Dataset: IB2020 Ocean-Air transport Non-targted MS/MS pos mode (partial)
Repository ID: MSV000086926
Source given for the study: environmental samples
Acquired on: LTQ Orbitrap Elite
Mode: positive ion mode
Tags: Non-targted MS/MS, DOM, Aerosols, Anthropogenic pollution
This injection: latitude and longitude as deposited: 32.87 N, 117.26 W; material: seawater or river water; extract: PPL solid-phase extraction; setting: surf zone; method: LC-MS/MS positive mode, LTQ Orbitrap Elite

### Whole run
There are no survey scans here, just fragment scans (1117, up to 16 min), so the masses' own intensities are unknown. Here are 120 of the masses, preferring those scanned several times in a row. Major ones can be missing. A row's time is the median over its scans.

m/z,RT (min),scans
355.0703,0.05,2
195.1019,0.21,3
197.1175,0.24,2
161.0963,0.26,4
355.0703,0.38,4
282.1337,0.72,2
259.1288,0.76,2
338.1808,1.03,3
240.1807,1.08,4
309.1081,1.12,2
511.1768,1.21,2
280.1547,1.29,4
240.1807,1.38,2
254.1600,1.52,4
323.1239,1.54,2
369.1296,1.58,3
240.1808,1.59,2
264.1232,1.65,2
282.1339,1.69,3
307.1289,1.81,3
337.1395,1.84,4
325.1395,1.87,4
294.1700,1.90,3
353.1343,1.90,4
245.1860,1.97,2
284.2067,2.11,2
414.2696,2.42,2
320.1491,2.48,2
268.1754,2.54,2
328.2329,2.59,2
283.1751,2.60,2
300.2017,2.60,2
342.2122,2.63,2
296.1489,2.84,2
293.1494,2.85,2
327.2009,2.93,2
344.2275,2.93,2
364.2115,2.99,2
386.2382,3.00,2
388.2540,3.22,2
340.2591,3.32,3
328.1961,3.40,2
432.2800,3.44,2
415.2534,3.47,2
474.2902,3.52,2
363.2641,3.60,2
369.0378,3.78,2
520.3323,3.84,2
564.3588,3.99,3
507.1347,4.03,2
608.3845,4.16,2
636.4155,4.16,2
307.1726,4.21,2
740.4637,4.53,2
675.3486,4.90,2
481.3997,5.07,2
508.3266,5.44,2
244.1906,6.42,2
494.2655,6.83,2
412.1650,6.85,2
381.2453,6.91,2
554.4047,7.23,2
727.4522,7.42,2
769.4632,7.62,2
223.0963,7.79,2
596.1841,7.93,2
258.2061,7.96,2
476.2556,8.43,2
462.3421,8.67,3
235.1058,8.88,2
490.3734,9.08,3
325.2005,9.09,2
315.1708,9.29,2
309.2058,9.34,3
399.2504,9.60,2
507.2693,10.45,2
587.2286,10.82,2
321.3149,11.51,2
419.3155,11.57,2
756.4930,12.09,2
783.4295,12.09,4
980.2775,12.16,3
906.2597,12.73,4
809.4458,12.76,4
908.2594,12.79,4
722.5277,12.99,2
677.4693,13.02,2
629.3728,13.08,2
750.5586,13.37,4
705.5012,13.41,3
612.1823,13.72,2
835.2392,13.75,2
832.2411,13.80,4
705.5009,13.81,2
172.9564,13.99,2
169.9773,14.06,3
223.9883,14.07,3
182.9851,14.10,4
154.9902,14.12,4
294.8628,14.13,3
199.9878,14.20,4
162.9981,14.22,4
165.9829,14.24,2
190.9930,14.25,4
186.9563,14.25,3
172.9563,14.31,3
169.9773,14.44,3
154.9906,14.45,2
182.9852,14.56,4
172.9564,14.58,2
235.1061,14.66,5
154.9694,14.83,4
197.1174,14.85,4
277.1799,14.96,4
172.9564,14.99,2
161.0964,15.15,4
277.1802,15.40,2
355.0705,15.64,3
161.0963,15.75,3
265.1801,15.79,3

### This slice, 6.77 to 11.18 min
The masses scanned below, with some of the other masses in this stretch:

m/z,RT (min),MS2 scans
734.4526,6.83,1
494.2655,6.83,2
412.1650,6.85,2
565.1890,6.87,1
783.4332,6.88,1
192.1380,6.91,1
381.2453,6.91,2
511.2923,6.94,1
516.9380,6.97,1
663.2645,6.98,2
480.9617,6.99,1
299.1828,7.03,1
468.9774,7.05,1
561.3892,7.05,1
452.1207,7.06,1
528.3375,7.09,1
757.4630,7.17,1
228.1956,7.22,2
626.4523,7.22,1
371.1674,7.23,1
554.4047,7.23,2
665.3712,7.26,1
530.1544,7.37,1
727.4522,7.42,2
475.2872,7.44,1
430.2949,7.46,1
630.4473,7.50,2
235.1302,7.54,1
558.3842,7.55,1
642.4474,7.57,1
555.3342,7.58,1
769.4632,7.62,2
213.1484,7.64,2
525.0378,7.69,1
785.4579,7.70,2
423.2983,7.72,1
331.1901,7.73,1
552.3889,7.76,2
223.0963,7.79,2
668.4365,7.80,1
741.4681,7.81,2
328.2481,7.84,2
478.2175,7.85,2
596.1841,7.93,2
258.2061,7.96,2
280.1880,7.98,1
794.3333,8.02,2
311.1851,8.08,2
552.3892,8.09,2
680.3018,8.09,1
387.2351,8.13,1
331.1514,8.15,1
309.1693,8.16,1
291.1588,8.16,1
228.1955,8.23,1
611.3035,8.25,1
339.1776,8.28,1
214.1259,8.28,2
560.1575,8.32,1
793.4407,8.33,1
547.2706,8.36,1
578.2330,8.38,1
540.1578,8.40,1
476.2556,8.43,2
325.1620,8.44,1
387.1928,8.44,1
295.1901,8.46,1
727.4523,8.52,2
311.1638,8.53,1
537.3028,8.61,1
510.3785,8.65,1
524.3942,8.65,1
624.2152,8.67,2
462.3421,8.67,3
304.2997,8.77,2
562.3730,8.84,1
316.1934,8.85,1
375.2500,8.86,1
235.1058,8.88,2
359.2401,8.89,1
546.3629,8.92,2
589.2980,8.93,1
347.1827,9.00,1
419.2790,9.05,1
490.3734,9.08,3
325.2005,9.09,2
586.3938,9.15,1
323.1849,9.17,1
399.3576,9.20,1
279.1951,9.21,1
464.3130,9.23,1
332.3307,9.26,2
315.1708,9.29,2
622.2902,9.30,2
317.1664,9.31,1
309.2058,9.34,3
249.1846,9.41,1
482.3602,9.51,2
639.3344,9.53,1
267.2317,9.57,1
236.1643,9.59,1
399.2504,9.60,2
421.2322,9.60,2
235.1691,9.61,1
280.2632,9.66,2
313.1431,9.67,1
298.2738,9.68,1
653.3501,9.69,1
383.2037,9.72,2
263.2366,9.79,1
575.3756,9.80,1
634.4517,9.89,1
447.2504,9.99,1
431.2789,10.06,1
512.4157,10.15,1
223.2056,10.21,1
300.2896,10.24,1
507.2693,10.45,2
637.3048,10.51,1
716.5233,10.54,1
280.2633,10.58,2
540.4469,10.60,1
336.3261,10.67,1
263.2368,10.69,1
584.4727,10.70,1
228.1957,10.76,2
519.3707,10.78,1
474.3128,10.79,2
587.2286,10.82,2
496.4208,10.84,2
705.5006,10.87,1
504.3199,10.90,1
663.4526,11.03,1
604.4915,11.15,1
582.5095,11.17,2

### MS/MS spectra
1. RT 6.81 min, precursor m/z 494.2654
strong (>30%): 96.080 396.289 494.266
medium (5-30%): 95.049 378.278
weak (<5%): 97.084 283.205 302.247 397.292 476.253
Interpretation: Precursor loses H3PO4 to 396.289. Fragments with one fitting formula: 96.080 C6H10N+, 95.049 C6H7O+. No formula scored well. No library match.

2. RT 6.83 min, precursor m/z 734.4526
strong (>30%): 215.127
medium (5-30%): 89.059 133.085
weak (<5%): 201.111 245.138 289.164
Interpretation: Likely formula C33H64O16 ([M+NH4]+, ion C33H68NO16+).
Assigned peaks: 215.127 C11H19O4+; 201.111 C10H17O4+; 133.085 C6H13O3+; 89.059 C4H9O2+

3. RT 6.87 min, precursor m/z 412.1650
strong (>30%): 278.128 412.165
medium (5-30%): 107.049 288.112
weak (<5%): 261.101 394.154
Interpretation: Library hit: Coelenteramide; C25H21N3O3; [M+H]+; OC(Cc1ccc(O)cc1)=Nc1ncc(-c2ccc(O)cc2)nc1Cc1ccccc1. Class: Benzene and substituted derivatives.
Assigned peaks: 412.165 C25H22N3O3+ precursor; 394.154 C25H20N3O2+ loss of H2O; 288.112 C18H14N3O+ loss of C7H8O2; 278.128 C17H16N3O+ loss of C8H6O2; 261.101 C17H13N2O+ from *c1ncc(-c2ccc(O)cc2)nc1Cc1ccccc1; 107.049 C7H7O+ hydroxybenzyl

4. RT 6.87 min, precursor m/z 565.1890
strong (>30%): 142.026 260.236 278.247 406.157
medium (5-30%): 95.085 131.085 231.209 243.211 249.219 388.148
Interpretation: Fragments with one fitting formula: 131.085 C10H11+, 95.085 C7H11+. No formula scored well. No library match.

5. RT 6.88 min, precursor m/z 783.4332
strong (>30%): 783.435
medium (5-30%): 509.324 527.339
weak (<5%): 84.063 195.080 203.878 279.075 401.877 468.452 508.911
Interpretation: Composition C35H68NaO17+; not identified further. This ion alone may not settle the call.

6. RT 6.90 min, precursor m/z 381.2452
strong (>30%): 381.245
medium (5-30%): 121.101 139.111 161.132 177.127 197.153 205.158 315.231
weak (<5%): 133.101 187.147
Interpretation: Candidate ion formulas, none certain: C22H37O3S+, score 0.70. If C22H37O3S+: peaks explained: 315.231 C21H31O2+, 205.158 C14H21O+, 197.153 C12H21O2+, 187.147 C14H19+, 177.127 C12H17O+, 161.132 C12H17+, 139.111 C9H15O+, 133.101 C10H13+, 121.101 C9H13+. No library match.

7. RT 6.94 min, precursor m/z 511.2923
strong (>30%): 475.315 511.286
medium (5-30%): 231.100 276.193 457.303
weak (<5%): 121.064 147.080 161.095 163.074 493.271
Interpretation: Precursor loses HCl to 475.315. No formula scored well. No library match.

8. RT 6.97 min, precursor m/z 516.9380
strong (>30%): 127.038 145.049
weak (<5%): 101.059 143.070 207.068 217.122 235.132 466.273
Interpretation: Fragments with one fitting formula: 145.049 C6H9O4+, 127.038 C6H7O3+. No formula scored well. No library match.

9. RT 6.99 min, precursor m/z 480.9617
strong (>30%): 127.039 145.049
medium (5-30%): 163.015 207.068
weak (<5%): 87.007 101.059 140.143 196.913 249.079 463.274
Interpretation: Fragments with one fitting formula: 145.049 C6H9O4+, 127.039 C6H7O3+. No formula scored well. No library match.

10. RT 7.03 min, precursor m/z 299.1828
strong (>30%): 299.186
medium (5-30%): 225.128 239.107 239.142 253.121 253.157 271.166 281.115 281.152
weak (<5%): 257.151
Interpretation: Reads as calcium adduct ion (CaC14H31N2S+).

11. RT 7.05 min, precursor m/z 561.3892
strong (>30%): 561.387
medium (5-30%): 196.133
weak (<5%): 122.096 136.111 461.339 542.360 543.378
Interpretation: Formula C32H52N2O6 ([M+H]+), rings plus double bonds: 8. No structure assigned.
Assigned peaks: 561.387 C32H53N2O6+ precursor; 543.378 C32H51N2O5+ loss of H2O; 196.133 C11H18NO2+; 136.111 C9H14N+; 122.096 C8H12N+

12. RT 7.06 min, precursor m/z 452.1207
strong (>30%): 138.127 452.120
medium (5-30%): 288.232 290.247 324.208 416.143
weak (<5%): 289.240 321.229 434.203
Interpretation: Precursor loses HCl to 416.143. Fragments with one fitting formula: 138.127 C9H16N+. No formula scored well. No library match.

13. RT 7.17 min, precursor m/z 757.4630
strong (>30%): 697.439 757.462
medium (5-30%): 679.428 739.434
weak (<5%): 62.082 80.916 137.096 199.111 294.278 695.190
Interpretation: Best ion formula, uncertain: C42H65N2O10+. A better scan would help confirm this.
Assigned peaks: 757.462 C42H65N2O10+ precursor; 697.439 C40H61N2O8+ loss of C2H4O2; 679.428 C40H59N2O7+ loss of C2H6O3

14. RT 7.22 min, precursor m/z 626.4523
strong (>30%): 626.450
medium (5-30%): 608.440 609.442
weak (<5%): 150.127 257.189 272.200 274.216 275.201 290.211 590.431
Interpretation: Best ion formula, uncertain: C37H60N3O5+.
Assigned peaks: 626.450 C37H60N3O5+ precursor; 608.440 C37H58N3O4+ loss of H2O; 590.431 C37H56N3O3+ loss of 2 H2O; 290.211 C18H28NO2+; 274.216 C18H28NO+; 272.200 C18H26NO+; 257.189 C18H25O+; 150.127 C10H16N+

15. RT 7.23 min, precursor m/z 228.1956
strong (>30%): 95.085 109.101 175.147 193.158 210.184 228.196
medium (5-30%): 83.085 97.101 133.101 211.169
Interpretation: Composition C13H26NO2+; not identified further. Class: Fatty Acyls.
Assigned peaks: 228.196 C13H26NO2+ precursor; 211.169 C13H23O2+ loss of NH3; 210.184 C13H24NO+ loss of H2O; 193.158 C13H21O+ loss of H2O + NH3; 175.147 C13H19+ loss of 2 H2O + NH3; 133.101 C10H13+; 109.101 C8H13+ loss of C5H13NO2; 97.101 C7H13+ loss of C6H13NO2; 95.085 C7H11+ loss of C6H15NO2; 83.085 C6H11+ loss of C7H15NO2

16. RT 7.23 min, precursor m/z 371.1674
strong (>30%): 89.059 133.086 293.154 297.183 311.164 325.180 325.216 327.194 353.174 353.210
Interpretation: Fragments with one fitting formula: 133.086 C6H13O3+, 89.059 C4H9O2+. Often a marker: 133.086 (polyethylene glycol unit), 89.059 (polyethylene glycol unit); isomers are possible. No formula scored well. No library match.

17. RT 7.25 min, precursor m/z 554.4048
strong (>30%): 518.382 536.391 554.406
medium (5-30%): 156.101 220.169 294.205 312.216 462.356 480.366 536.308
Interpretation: Likely formula C31H55NO7 ([M+H]+, ion C31H56NO7+).
Assigned peaks: 554.406 C31H56NO7+ precursor; 536.391 C31H54NO6+ loss of H2O; 518.382 C31H52NO5+ loss of 2 H2O; 480.366 C28H50NO5+ loss of C3H6O2; 462.356 C28H48NO4+ loss of C3H8O3; 312.216 C17H30NO4+; 294.205 C17H28NO3+; 220.169 C14H22NO+; 156.101 C8H14NO2+

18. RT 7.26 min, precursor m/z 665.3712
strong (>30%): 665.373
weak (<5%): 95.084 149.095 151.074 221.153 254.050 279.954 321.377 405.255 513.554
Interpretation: Composition C30H58NaO14+; not identified further. This ion alone may not settle the call.

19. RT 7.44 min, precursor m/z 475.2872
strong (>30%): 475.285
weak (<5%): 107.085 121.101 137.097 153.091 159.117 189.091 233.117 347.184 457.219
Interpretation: Likely formula C22H44O9 ([M+Na]+, ion C22H44NaO9+). This ion alone may not settle the call.
Assigned peaks: 475.285 C22H44NaO9+ precursor; 233.117 C14H17O3+; 189.091 C12H13O2+; 153.091 C9H13O2+; 121.101 C9H13+; 107.085 C8H11+

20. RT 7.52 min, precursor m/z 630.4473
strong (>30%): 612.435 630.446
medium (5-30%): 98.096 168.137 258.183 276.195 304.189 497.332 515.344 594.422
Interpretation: Composition C36H60N3O6+; not identified further.
Assigned peaks: 630.446 C36H60N3O6+ precursor; 612.435 C36H58N3O5+ loss of H2O; 304.189 C18H26NO3+; 276.195 C17H26NO2+; 258.183 C17H24NO+; 168.137 C10H18NO+; 98.096 C6H12N+

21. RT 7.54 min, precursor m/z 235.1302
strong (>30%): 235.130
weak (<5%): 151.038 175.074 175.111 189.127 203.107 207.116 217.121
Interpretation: Best ion formula, uncertain: C12H20NaO3+.

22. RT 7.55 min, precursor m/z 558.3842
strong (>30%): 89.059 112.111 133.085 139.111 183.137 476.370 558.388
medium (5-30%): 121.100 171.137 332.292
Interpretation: Composition C26H56NO11+; not identified further.
Assigned peaks: 558.388 C26H56NO11+ precursor; 183.137 C11H19O2+; 171.137 C10H19O2+; 139.111 C9H15O+; 133.085 C6H13O3+; 121.100 C9H13+; 89.059 C4H9O2+

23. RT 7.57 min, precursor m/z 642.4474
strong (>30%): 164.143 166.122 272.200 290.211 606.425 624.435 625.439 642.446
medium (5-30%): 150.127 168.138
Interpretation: Likely formula C37H59N3O6 ([M+H]+, ion C37H60N3O6+).
Assigned peaks: 642.446 C37H60N3O6+ precursor; 624.435 C37H58N3O5+ loss of H2O; 606.425 C37H56N3O4+ loss of 2 H2O; 290.211 C18H28NO2+; 272.200 C18H26NO+; 168.138 C10H18NO+; 166.122 C10H16NO+; 164.143 C11H18N+; 150.127 C10H16N+

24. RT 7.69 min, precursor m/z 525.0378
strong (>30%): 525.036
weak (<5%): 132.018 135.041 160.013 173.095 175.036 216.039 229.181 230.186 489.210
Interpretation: No formula scored well. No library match.

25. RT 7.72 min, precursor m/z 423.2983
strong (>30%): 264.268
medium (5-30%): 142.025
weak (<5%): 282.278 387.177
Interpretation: C20H43N2O5P, [M+H]+: Sphingosyl PE (d18:1) or an isomer (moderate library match). CCCCCCCCCCCCCC=CC(O)C(N)COP(=O)([O-])OCC[NH3+] Branching and double-bond position are not determined by this spectrum.
Assigned peaks: 282.278 C18H36NO+ loss of C2H8NO4P; 264.268 C18H34N+; 142.025 C2H9NO4P+

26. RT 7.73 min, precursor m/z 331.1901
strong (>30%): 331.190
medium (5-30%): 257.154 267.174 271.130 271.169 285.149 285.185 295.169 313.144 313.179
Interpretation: Composition C20H27O4+; not identified further.
Assigned peaks: 331.190 C20H27O4+ precursor; 313.179 C20H25O3+ loss of H2O; 285.185 C19H25O2+ loss of CH2O2; 271.169 C18H23O2+ loss of C2H4O2; 257.154 C17H21O2+ loss of C3H6O2

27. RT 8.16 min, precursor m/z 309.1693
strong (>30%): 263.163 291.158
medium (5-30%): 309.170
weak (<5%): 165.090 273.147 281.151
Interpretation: Likely formula C17H24O5 ([M+H]+, ion C17H25O5+).
Assigned peaks: 309.170 C17H25O5+ precursor; 291.158 C17H23O4+ loss of H2O; 263.163 C16H23O3+ loss of CH2O2

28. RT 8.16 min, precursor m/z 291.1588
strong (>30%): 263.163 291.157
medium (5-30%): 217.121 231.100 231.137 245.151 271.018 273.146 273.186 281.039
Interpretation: Appears at about the same time as scan 27, and the two masses fit one molecule, C17H24O5, as [M+H]+ there and [M+H-H2O]+ here. So this ion is probably C17H23O4+.
Assigned peaks: 291.157 C17H23O4+ precursor; 263.163 C16H23O3+ loss of CO; 231.137 C15H19O2+ loss of C2H4O2; 231.100 C14H15O3+ loss of C3H8O; 217.121 C14H17O2+ loss of C3H6O2
Ranked candidates for C17H22O4 [M+H]+: CC1(C)CC(=O)C2(CC3=C(CC(C)(C)CC3=O)O2)C(=O)C1, p=19%; other, p=81%

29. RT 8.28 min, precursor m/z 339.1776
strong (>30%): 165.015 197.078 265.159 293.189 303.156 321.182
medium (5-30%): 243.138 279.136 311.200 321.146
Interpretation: Best ion formula, uncertain: C16H28NaO6+.
Assigned peaks: 243.138 C16H19O2+; 197.078 C8H14NaO4+ loss of C8H14O2; 165.015 C6H6NaO4+ loss of C10H22O2

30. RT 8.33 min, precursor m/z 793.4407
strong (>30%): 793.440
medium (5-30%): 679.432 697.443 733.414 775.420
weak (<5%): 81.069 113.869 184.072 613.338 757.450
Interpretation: Fragments with one fitting formula: 81.069 C6H9+. No formula scored well. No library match.

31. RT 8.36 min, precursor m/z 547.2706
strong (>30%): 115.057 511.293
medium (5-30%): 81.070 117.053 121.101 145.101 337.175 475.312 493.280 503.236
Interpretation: Precursor loses HCl to 511.293. Fragments with one fitting formula: 145.101 C11H13+, 121.101 C9H13+, 81.070 C6H9+. No formula scored well. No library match.

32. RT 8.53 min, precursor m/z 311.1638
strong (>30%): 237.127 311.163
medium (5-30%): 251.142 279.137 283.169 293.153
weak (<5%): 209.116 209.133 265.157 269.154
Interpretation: Composition C20H23O3+; not identified further.
Assigned peaks: 311.163 C20H23O3+ precursor; 293.153 C20H21O2+ loss of H2O; 283.169 C19H23O2+ loss of CO; 279.137 C19H19O2+ loss of CH4O; 269.154 C18H21O2+ loss of C2H2O; 265.157 C19H21O+ loss of CH2O2; 251.142 C18H19O+ loss of C2H4O2; 237.127 C17H17O+ loss of C3H6O2; 209.116 C12H17O3+ loss of C8H6

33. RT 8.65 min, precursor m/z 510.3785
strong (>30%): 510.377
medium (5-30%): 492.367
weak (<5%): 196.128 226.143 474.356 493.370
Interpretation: Composition C29H52NO6+; not identified further.
Assigned peaks: 510.377 C29H52NO6+ precursor; 492.367 C29H50NO5+ loss of H2O; 474.356 C29H48NO4+ loss of 2 H2O; 226.143 C12H20NO3+
Ranked candidates for C29H51NO6 [M+H]+: CCCCCCCCCCCCCCCCCC1(C)OC(=O)C(CN2C(=O)CCC2C(=O)OC)C1O, p=11%; CCCCCCCC(O)CCCCCCC(C(=O)O)C(O)CCC1(O)CC(CC2=CCN=C2)CC1O, p=7%; other, p=82%

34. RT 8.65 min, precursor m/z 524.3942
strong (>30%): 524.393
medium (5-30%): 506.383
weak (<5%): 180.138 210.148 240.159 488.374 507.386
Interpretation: Composition C30H54NO6+; not identified further.
Assigned peaks: 524.393 C30H54NO6+ precursor; 506.383 C30H52NO5+ loss of H2O; 240.159 C13H22NO3+; 210.148 C12H20NO2+; 180.138 C11H18NO+

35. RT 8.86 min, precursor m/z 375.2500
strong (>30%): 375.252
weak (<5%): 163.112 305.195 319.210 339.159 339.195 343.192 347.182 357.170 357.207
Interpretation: No formula scored well. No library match.

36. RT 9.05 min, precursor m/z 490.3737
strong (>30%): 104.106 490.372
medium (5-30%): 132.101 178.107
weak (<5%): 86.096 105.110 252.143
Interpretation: Composition C26H52NO7+; not identified further.
Assigned peaks: 490.372 C26H52NO7+ precursor; 178.107 C7H16NO4+; 132.101 C6H14NO2+; 104.106 C5H14NO+

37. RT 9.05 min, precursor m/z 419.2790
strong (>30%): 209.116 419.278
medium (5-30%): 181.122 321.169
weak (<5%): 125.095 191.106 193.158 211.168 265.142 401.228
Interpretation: Composition C25H39O5+; not identified further. Class: Prenol lipids.
Assigned peaks: 419.278 C25H39O5+ precursor; 321.169 C18H25O5+ loss of C7H14; 265.142 C15H21O4+ loss of C10H18O; 211.168 C13H23O2+; 209.116 C12H17O3+; 193.158 C13H21O+; 191.106 C12H15O2+; 181.122 C11H17O2+; 125.095 C8H13O+

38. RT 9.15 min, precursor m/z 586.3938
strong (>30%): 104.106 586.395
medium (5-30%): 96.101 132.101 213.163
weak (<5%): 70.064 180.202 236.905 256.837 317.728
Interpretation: Fragments with one fitting formula: 132.101 C6H14NO2+, 104.106 C5H14NO+, 70.064 C4H8N+. Often a marker: 104.106 (choline); isomers are possible. Candidate ion formulas, none certain: C31H56NO9+, score 0.21. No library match.

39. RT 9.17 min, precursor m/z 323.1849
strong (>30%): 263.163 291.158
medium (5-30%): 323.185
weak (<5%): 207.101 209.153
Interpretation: Likely formula C18H26O5 ([M+H]+, ion C18H27O5+).
Assigned peaks: 323.185 C18H27O5+ precursor; 291.158 C17H23O4+ loss of CH4O; 263.163 C16H23O3+ loss of C2H4O2

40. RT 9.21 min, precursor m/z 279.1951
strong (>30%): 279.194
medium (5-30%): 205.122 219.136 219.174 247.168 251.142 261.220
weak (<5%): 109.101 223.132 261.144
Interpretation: Composition C17H27O3+; not identified further.
Assigned peaks: 279.194 C17H27O3+ precursor; 247.168 C16H23O2+ loss of CH4O; 223.132 C13H19O3+ loss of C4H8; 219.174 C15H23O+ loss of C2H4O2; 219.136 C14H19O2+ loss of C3H8O; 205.122 C13H17O2+ loss of C4H10O; 109.101 C8H13+ loss of C9H14O3

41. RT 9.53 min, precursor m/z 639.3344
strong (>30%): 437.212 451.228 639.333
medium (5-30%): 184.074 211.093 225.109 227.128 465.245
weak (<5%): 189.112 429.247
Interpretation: Likely formula C31H52O12 ([M+Na]+, ion C31H52NaO12+). Class: Glycerolipids.
Assigned peaks: 639.333 C31H52NaO12+ precursor; 451.228 C22H36NaO8+ loss of C9H16O4; 437.212 C21H34NaO8+; 429.247 C22H37O8+; 227.128 C12H19O4+; 225.109 C10H18NaO4+; 211.093 C9H16NaO4+; 189.112 C9H17O4+

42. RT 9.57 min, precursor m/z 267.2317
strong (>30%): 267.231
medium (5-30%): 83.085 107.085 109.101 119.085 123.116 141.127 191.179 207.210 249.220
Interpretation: Composition C17H31O2+; not identified further.
Assigned peaks: 267.231 C17H31O2+ precursor; 249.220 C17H29O+ loss of H2O; 207.210 C15H27+ loss of C2H4O2; 191.179 C14H23+ loss of C3H8O2; 141.127 C9H17O+ loss of C8H14O; 123.116 C9H15+ loss of C8H16O2; 119.085 C9H11+; 109.101 C8H13+ loss of C9H18O2; 107.085 C8H11+ loss of C9H20O2; 83.085 C6H11+ loss of C11H20O2

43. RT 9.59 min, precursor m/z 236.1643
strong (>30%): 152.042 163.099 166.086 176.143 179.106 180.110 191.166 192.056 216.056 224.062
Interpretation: Precursor loses C2H4O2 to 176.143. Fragments with one fitting formula: 166.086 C9H12NO2+. No formula scored well. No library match.

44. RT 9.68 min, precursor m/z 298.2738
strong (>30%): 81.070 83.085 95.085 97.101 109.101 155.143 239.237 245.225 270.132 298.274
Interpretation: Composition C18H36NO2+; not identified further.
Assigned peaks: 298.274 C18H36NO2+ precursor; 245.225 C18H29+ loss of 2 H2O + NH3; 155.143 C10H19O+ loss of C8H17NO; 109.101 C8H13+ loss of C10H23NO2; 97.101 C7H13+; 95.085 C7H11+; 83.085 C6H11+; 81.070 C6H9+

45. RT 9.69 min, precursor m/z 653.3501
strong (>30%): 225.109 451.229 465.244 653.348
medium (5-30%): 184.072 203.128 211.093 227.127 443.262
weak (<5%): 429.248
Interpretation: Likely formula C32H54O12 ([M+Na]+, ion C32H54NaO12+).
Assigned peaks: 653.348 C32H54NaO12+ precursor; 465.244 C23H38NaO8+ loss of C9H16O4; 451.229 C22H36NaO8+; 443.262 C23H39O8+; 429.248 C22H37O8+; 227.127 C12H19O4+; 225.109 C10H18NaO4+; 211.093 C9H16NaO4+; 203.128 C10H19O4+

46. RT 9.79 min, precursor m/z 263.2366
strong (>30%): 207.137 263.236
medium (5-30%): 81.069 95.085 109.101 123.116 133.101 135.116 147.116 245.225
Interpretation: Composition C18H31O+; not identified further. Class: Fatty Acyls.
Assigned peaks: 263.236 C18H31O+ precursor; 245.225 C18H29+ loss of H2O; 147.116 C11H15+ loss of C7H16O; 135.116 C10H15+ loss of C8H16O; 133.101 C10H13+ loss of C8H18O; 123.116 C9H15+ loss of C9H16O; 109.101 C8H13+ loss of C10H18O; 95.085 C7H11+ loss of C11H20O; 81.069 C6H9+ loss of C12H22O

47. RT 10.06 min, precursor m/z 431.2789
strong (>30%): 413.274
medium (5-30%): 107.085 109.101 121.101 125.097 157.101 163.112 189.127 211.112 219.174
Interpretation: Best ion formula, uncertain: C26H39O5+.

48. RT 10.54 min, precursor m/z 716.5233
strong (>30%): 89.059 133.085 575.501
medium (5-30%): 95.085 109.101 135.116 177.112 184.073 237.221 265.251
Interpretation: Composition C39H75NO8P+; not identified further. Class: Glycerophospholipids.
Assigned peaks: 575.501 C37H67O4+ loss of C2H8NO4P; 265.251 C18H33O+; 237.221 C16H29O+; 184.073 C5H15NO4P+; 135.116 C10H15+; 109.101 C8H13+; 95.085 C7H11+

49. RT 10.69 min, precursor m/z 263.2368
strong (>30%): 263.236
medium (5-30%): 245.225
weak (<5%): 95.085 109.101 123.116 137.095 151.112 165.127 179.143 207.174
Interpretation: Composition C18H31O+; not identified further.
Assigned peaks: 263.236 C18H31O+ precursor; 245.225 C18H29+ loss of H2O; 207.174 C14H23O+ loss of C4H8; 179.143 C12H19O+ loss of C6H12; 165.127 C11H17O+ loss of C7H14; 151.112 C10H15O+ loss of C8H16; 137.095 C9H13O+ loss of C9H18; 123.116 C9H15+ loss of C9H16O; 109.101 C8H13+ loss of C10H18O; 95.085 C7H11+ loss of C11H20O

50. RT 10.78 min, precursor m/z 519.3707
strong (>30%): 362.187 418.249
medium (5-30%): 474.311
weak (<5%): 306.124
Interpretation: Precursor loses C2H7N to 474.311. Candidate ion formulas, none certain: C30H52N2O3P+, score 0.12. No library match.

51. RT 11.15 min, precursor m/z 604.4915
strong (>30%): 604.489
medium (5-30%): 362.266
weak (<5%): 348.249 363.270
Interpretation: Likely formula C35H67NO5 ([M+Na]+, ion C35H67NNaO5+). Class: Carboxylic acids and derivatives.
Assigned peaks: 604.489 C35H67NNaO5+ precursor; 362.266 C20H37NNaO3+
Ranked candidates for C35H67NO5 [M+Na]+: 2-(9-pentadecanoyloxyoctadecanoylamino)acetic acid, CCCCCCCCCCCCCCC(=O)OC(CCCCCCCCC)CCCCCCCC(=O)NCC(=O)O, p=18%; CCCCCCCCCCCCCCCC(CC(=O)NCC(=O)O)OC(=O)CCCCCCCCCCCC(C)C (in silico), p=3%; COC(=O)CNC(=O)CC(CCCCCCCCCCCC(C)C)OC(=O)CCCCCCCCCCCC(C)C (in silico), p=3%; CC(C)CCCCCCCCCCCCC(CC(=O)NCC(=O)O)OC(=O)CCCCCCCCCCCC(C)C (in silico), p=3%; other, p=73%

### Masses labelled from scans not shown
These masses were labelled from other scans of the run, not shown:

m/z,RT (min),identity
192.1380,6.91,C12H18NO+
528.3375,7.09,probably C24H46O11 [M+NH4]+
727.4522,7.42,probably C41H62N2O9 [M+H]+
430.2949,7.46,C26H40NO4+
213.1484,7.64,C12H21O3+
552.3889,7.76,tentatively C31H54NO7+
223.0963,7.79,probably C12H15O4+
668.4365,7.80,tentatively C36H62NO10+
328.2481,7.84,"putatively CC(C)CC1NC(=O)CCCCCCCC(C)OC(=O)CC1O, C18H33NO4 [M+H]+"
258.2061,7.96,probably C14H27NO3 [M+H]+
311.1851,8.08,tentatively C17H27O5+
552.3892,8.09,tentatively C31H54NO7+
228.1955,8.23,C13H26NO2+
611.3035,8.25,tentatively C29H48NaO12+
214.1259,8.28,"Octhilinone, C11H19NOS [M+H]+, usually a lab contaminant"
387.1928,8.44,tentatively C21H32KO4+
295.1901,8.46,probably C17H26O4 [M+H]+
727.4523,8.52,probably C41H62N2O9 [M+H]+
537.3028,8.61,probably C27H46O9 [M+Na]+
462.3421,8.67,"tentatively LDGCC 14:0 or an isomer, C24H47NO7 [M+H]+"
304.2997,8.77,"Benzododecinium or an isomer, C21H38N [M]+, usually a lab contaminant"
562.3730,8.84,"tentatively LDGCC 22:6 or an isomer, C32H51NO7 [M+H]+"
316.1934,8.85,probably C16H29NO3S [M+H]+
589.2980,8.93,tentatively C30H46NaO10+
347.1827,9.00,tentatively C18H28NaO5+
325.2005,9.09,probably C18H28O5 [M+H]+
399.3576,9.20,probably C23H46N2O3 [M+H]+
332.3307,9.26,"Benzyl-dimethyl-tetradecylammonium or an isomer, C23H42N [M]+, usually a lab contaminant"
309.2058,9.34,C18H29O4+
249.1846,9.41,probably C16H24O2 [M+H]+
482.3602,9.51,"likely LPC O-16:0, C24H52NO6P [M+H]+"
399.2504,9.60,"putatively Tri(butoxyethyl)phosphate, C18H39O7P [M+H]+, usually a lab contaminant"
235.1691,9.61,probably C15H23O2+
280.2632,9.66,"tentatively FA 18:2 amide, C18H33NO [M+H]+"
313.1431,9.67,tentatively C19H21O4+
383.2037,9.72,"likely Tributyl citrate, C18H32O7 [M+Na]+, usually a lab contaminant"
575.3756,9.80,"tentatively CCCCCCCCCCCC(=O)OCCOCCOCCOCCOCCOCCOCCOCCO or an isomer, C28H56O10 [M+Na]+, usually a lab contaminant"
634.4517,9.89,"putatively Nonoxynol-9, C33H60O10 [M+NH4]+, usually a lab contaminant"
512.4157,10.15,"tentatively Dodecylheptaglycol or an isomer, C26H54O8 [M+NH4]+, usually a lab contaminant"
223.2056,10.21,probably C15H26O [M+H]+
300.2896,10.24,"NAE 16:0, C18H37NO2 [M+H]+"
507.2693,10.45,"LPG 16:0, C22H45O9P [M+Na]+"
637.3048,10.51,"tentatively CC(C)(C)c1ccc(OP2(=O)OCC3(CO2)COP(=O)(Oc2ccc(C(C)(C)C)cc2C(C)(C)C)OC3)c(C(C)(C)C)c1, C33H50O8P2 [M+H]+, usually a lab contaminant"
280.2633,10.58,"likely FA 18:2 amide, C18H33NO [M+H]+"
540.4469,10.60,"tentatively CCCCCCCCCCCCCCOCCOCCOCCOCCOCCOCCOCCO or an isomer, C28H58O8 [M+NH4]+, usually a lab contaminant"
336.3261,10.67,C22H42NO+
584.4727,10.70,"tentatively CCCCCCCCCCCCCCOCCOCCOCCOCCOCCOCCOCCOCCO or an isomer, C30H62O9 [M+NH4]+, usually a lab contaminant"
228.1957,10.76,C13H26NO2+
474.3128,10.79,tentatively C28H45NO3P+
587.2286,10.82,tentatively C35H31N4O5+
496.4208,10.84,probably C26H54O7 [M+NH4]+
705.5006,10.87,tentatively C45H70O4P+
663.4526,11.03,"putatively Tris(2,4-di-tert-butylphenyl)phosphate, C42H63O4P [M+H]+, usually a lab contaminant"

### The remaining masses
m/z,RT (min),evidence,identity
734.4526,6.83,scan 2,probably C33H64O16 [M+NH4]+
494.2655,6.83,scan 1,unknown
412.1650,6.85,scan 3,"putatively Coelenteramide, C25H21N3O3 [M+H]+"
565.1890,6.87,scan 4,unknown
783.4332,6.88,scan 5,probably C35H68NaO17+
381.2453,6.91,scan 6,unknown
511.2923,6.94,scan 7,unknown
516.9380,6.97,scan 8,unknown
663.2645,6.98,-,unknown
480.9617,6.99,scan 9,unknown
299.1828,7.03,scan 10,probably a calcium adduct ion
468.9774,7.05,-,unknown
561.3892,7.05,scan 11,probably C32H52N2O6 [M+H]+
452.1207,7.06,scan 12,unknown
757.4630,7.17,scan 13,tentatively C42H65N2O10+
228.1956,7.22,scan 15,C13H26NO2+
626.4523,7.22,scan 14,tentatively C37H60N3O5+
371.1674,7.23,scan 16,unknown
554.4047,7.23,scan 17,probably C31H55NO7 [M+H]+
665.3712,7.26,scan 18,probably C30H58NaO14+
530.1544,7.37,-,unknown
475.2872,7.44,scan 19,probably C22H44O9 [M+Na]+
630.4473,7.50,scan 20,C36H60N3O6+
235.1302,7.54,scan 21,tentatively C12H20NaO3+
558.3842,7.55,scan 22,C26H56NO11+
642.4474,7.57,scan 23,probably C37H59N3O6 [M+H]+
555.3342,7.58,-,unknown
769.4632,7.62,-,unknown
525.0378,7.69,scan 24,unknown
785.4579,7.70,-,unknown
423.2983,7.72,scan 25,"tentatively Sphingosyl PE (d18:1) or an isomer, C20H43N2O5P [M+H]+"
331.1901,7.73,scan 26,C20H27O4+
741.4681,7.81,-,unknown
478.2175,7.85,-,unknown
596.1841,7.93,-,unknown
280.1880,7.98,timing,probably [M+Na]+ of the molecule that gives 258.2061 (C14H27NO3)
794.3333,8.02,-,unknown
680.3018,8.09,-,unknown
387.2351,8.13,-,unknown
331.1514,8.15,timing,probably [M+Na]+ of the molecule that gives 309.1693 (C17H24O5)
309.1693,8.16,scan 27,probably C17H24O5 [M+H]+
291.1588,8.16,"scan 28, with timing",probably [M+H-H2O]+ of the molecule that gives 309.1693 (C17H24O5)
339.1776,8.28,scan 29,tentatively C16H28NaO6+
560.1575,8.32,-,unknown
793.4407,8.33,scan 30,unknown
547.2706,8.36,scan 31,unknown
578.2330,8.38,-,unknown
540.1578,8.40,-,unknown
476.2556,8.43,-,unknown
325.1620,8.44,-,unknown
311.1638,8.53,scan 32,C20H23O3+
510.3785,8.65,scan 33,C29H52NO6+
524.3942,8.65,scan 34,C30H54NO6+
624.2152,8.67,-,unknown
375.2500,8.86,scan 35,unknown
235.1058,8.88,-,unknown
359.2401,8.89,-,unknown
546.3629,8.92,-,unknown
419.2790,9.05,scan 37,C25H39O5+
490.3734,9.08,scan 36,C26H52NO7+
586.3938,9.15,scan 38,unknown
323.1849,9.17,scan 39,probably C18H26O5 [M+H]+
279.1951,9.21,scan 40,C17H27O3+
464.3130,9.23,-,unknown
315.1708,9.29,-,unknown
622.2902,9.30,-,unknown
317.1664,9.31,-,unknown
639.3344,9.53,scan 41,probably C31H52O12 [M+Na]+
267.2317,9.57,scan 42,C17H31O2+
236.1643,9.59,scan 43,unknown
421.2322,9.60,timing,"probably [M+Na]+ of the molecule that gives 399.2504 (putatively Tri(butoxyethyl)phosphate), usually a lab contaminant"
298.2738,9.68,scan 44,C18H36NO2+
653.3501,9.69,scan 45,probably C32H54O12 [M+Na]+
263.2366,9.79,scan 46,C18H31O+
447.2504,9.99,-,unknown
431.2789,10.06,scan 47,tentatively C26H39O5+
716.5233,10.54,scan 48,C39H75NO8P+
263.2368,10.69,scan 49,C18H31O+
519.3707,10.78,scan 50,unknown
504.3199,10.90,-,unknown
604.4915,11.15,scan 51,probably C35H67NO5 [M+Na]+
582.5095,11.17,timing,probably [M+H]+ of the molecule that gives 604.4915 (C35H67NO5)

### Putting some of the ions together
- At 7.96 min, 2 masses probably come from one molecule, C14H27NO3: 258.2061 [M+H]+ and 280.1880 [M+Na]+.
- At 8.16 min, 3 masses probably come from one molecule, C17H24O5: 309.1693 [M+H]+, 331.1514 [M+Na]+ and 291.1588 [M+H-H2O]+.
- At 9.60 min, 2 masses probably come from one molecule, putatively Tri(butoxyethyl)phosphate (C18H39O7P), usually a lab contaminant: 399.2504 [M+H]+ and 421.2322 [M+Na]+.
- At 11.15 min, 2 masses probably come from one molecule, C35H67NO5: 604.4915 [M+Na]+ and 582.5095 [M+H]+.